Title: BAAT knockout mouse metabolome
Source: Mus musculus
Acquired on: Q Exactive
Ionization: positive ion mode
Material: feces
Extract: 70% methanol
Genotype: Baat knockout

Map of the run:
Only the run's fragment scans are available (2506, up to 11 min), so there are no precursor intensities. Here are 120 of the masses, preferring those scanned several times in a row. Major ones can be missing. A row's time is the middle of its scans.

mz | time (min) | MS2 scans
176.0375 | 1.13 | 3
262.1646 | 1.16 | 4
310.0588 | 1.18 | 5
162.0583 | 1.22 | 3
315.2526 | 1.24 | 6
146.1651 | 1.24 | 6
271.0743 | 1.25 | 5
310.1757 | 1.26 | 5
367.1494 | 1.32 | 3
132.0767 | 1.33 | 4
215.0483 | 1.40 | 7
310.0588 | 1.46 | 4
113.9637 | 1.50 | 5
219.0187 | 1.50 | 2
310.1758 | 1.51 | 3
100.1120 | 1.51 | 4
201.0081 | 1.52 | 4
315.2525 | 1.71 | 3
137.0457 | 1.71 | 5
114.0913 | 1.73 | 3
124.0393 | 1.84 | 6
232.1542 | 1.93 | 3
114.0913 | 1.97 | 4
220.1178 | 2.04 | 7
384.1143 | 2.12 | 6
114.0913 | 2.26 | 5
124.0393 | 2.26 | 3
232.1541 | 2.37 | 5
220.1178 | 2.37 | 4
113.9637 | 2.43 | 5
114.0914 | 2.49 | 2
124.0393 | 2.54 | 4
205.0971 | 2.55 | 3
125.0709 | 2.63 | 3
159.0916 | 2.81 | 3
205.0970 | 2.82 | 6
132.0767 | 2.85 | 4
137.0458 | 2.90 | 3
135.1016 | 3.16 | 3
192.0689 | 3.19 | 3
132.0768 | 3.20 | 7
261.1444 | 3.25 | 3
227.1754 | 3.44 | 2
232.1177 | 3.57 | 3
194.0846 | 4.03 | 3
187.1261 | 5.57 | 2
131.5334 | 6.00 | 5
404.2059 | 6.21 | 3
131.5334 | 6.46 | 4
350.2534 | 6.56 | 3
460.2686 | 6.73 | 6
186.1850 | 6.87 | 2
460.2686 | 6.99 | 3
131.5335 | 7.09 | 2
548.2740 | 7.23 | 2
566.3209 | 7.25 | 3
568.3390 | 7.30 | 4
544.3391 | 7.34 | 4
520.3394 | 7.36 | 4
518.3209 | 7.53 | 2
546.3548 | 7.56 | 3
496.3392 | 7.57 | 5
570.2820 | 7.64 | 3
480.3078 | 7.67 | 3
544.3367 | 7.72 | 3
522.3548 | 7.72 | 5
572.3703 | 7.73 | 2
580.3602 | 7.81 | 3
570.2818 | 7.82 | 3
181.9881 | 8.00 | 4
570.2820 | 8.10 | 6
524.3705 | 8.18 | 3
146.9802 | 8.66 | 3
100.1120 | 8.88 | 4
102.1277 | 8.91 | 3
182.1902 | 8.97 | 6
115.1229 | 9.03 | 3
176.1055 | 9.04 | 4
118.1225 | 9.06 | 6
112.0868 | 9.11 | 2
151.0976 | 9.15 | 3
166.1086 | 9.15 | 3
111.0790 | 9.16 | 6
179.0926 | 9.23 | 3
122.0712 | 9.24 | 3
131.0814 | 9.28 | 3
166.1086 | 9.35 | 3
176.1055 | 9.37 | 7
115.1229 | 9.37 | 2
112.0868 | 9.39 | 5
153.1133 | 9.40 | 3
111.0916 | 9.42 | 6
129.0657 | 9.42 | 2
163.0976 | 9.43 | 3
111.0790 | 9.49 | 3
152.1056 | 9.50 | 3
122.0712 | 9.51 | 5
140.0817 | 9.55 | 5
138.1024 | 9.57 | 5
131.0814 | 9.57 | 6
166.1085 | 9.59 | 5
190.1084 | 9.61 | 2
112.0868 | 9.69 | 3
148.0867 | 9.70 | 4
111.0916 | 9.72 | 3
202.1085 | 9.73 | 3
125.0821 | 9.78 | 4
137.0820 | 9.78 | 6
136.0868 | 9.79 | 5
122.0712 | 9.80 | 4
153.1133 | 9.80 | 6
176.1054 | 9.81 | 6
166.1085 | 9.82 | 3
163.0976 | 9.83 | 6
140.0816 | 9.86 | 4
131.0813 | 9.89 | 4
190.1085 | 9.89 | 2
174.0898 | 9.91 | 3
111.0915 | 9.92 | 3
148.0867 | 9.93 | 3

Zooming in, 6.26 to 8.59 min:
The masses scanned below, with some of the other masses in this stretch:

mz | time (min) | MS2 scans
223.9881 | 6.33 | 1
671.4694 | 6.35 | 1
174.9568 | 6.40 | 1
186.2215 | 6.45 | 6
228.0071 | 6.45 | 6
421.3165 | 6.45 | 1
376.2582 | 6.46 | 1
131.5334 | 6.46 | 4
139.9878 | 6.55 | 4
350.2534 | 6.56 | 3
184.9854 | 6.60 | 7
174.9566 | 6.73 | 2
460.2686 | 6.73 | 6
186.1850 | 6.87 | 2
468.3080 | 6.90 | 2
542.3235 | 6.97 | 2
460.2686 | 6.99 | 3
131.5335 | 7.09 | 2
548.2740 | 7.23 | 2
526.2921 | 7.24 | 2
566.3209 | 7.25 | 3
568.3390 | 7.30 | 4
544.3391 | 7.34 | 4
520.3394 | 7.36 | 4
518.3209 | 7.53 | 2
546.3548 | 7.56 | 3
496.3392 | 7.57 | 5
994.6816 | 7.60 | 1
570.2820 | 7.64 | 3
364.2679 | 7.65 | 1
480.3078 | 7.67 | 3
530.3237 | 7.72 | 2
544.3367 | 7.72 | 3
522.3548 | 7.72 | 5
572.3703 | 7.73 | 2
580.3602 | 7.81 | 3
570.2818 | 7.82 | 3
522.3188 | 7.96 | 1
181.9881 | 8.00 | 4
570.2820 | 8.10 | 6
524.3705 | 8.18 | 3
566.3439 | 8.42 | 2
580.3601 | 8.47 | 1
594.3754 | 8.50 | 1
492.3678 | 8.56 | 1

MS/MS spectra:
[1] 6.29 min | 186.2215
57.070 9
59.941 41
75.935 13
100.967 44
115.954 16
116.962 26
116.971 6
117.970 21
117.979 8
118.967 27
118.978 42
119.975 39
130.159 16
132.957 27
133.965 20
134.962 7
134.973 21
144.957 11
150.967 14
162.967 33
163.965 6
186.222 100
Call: Composition C12H28N+; not identified further. Some main peaks are unassigned, so the spectrum may be mixed.

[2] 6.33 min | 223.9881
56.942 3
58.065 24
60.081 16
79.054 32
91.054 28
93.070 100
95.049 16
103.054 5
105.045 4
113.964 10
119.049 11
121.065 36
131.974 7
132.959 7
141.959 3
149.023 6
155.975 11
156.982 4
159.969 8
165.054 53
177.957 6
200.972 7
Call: Reads as inorganic or metal-containing ion. A better scan would help confirm this.

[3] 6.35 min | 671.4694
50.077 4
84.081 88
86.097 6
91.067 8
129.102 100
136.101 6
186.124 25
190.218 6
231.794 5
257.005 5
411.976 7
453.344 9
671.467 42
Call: Likely formula C33H62N6O8 ([M+H]+, ion C33H63N6O8+). Class: Polypeptides.
Annotated peaks: 671.467: C33H63N6O8+ precursor; 186.124: C8H16N3O2+; 86.097: C5H12N+; 84.081: C5H10N+

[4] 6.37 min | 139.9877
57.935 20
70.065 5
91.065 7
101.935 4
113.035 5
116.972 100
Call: Reads as inorganic or metal-containing ion. A better scan would help confirm this.

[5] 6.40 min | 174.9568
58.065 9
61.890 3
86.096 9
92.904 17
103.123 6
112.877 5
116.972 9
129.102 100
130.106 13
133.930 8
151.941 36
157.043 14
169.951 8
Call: Reads as inorganic or metal-containing ion. A better scan would help confirm this.

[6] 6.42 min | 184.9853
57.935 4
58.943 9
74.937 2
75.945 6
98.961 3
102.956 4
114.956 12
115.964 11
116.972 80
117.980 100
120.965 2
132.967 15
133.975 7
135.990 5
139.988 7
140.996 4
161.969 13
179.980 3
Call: Reads as inorganic or metal-containing ion.

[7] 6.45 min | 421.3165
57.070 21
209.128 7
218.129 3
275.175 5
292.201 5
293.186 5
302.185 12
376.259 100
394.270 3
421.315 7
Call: Tentative composition C23H41N4O3+.
Annotated peaks: 421.315: C23H41N4O3+ precursor; 376.259: C21H34N3O3+; 293.186: C16H25N2O3+; 292.201: C16H26N3O2+; 275.175: C16H23N2O2+; 209.128: C11H17N2O2+; 57.070: C4H9+

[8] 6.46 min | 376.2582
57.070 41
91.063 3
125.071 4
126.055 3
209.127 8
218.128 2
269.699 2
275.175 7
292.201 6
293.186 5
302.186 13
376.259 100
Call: Likely CC(C)(C)C(=O)Nc1cc(NC(=O)C(C)(C)C)cc(NC(=O)C(C)(C)C)c1 (C21H33N3O3, [M+H]+). Class: Benzene and substituted derivatives.
Structure candidates for C21H33N3O3 [M+H]+, most likely first: 74% CC(C)(C)C(=O)Nc1cc(NC(=O)C(C)(C)C)cc(NC(=O)C(C)(C)C)c1; 26% none of these
Annotated peaks: 376.259: C21H34N3O3+ precursor; 302.186: C17H24N3O2+; 293.186: C16H25N2O3+; 292.201: C16H26N3O2+ from *Nc1cc(NC(=O)C(C)(C)C)cc(NC(=O)C(C)(C)C)c1; 275.175: C16H23N2O2+ from *c1cc(NC(=O)C(C)(C)C)cc(NC(=O)C(C)(C)C)c1; 209.127: C11H17N2O2+; 126.055: C6H8NO2+; 125.071: C6H9N2O+; 57.070: C4H9+ from *C(C)(C)C

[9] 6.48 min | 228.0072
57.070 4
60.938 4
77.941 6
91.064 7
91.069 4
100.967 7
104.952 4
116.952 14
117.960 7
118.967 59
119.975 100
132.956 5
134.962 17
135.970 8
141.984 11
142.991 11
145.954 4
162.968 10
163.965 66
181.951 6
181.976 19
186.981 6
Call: Reads as inorganic or metal-containing ion.

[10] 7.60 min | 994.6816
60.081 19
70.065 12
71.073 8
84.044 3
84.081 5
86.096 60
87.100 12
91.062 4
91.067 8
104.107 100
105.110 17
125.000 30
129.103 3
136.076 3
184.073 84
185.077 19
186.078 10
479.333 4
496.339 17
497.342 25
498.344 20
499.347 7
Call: Low-mass fragments fit 104.107 C5H14NO+, 86.096 C5H12N+, 84.081 C5H10N+, 70.065 C4H8N+, 60.081 C3H10N+. No formula scored well. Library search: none.

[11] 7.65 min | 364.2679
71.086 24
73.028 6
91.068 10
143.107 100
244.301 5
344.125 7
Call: Likely formula C18H34O6 ([M+NH4]+, ion C18H38NO6+).
Structure candidates for C18H34O6 [M+NH4]+, most likely first: 10% CCC(CC)C(=O)OCCOCCOCCOC(=O)C(CC)CC; 7% CCC(C)(C)C(=O)OCCOCCOCCOC(=O)C(C)(C)CC; 83% none of these
Annotated peaks: 143.107: C8H15O2+; 73.028: C3H5O2+; 71.086: C5H11+

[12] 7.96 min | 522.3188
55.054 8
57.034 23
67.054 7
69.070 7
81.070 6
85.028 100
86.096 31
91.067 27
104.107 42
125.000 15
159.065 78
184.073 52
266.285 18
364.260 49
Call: Tentatively the lipid PE O-20:2;O (C25H48NO8P, [M+H]+).
Annotated peaks: 364.260: C18H39NO4P+; 266.285: C18H36N+; 184.073: C5H15NO4P+; 159.065: C7H11O4+; 125.000: C2H6O4P+; 104.107: C5H14NO+; 86.096: C5H12N+; 85.028: C4H5O2+; 81.070: C6H9+; 69.070: C5H9+; 67.054: C5H7+; 57.034: C3H5O+; 55.054: C4H7+

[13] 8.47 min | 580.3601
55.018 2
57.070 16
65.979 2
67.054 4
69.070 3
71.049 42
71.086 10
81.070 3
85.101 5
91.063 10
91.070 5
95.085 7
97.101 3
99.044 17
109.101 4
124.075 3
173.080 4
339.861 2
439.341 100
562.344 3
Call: Tentatively the lipid PE 23:1;O (C28H54NO9P, [M+H]+).
Annotated peaks: 439.341: C26H47O5+; 173.080: C8H13O4+; 99.044: C5H7O2+; 95.085: C7H11+; 85.101: C6H13+; 71.086: C5H11+; 71.049: C4H7O+; 57.070: C4H9+

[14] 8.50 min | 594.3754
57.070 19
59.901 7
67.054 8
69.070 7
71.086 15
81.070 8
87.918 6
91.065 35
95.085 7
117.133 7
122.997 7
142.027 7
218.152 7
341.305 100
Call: Low-mass fragments fit 95.085 C7H11+, 81.070 C6H9+, 71.086 C5H11+, 69.070 C5H9+, 67.054 C5H7+, 57.070 C4H9+. No formula scored well. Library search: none.

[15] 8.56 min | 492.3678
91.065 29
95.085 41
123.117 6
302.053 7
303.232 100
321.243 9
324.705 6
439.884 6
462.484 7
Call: Tentative composition C29H50NO5+.
Annotated peaks: 321.243: C20H33O3+; 303.232: C20H31O2+; 123.117: C9H15+; 95.085: C7H11+

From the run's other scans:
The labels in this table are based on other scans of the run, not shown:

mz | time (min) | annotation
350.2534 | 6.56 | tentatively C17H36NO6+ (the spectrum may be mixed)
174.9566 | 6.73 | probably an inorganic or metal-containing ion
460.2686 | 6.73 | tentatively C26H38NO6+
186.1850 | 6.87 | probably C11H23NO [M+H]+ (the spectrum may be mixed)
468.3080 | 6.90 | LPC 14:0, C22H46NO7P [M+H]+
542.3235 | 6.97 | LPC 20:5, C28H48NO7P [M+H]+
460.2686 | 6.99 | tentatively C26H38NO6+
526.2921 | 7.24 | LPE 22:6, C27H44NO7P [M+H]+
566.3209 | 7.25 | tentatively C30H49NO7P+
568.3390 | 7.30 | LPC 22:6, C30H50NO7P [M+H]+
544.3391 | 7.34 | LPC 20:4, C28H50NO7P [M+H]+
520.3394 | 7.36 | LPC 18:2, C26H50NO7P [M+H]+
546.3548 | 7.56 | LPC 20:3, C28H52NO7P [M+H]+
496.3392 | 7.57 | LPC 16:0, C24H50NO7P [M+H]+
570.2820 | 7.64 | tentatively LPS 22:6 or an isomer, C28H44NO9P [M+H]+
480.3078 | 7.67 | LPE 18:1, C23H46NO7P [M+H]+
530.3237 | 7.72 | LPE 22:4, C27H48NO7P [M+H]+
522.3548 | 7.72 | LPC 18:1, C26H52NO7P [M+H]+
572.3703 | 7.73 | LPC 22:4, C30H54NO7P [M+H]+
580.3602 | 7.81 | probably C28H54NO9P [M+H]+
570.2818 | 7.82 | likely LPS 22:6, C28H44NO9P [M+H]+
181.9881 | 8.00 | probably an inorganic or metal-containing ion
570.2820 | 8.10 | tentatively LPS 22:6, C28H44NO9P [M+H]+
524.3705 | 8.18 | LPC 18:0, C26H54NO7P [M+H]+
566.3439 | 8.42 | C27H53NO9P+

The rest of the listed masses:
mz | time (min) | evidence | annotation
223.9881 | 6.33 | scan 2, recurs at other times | probably an inorganic or metal-containing ion (perhaps background, or a peak's tail)
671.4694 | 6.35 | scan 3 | probably C33H62N6O8 [M+H]+
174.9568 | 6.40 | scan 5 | probably an inorganic or metal-containing ion
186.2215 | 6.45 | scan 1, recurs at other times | probably C12H28N+ (the spectrum may be mixed) (perhaps background, or a peak's tail)
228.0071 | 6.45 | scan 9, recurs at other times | probably an inorganic or metal-containing ion (perhaps background, or a peak's tail)
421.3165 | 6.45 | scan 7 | tentatively C23H41N4O3+
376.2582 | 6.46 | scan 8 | likely CC(C)(C)C(=O)Nc1cc(NC(=O)C(C)(C)C)cc(NC(=O)C(C)(C)C)c1, C21H33N3O3 [M+H]+, usually a lab contaminant
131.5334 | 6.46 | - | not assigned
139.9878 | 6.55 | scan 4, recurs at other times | probably an inorganic or metal-containing ion (perhaps background, or a peak's tail)
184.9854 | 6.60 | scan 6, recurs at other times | probably an inorganic or metal-containing ion (perhaps background, or a peak's tail)
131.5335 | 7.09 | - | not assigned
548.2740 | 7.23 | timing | probably [M+Na]+ of the molecule that gives 526.2921 (LPE 22:6)
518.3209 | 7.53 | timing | probably [M+Na]+ of the molecule that gives 496.3392 (LPC 16:0)
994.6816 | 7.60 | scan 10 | not assigned
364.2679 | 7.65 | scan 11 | probably C18H34O6 [M+NH4]+
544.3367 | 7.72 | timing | probably [M+Na]+ of the molecule that gives 522.3548 (LPC 18:1)
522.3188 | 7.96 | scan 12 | tentatively PE O-20:2;O, C25H48NO8P [M+H]+
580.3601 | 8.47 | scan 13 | tentatively PE 23:1;O, C28H54NO9P [M+H]+
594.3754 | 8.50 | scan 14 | not assigned
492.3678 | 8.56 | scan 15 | tentatively C29H50NO5+

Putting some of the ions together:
- At 7.24 min, 2 masses probably come from one molecule, LPE 22:6 (C27H44NO7P): 526.2921 [M+H]+ and 548.2740 [M+Na]+.
- At 7.57 min, 2 masses probably come from one molecule, LPC 16:0 (C24H50NO7P): 496.3392 [M+H]+ and 518.3209 [M+Na]+.
- At 7.72 min, 2 masses probably come from one molecule, LPC 18:1 (C26H52NO7P): 522.3548 [M+H]+ and 544.3367 [M+Na]+.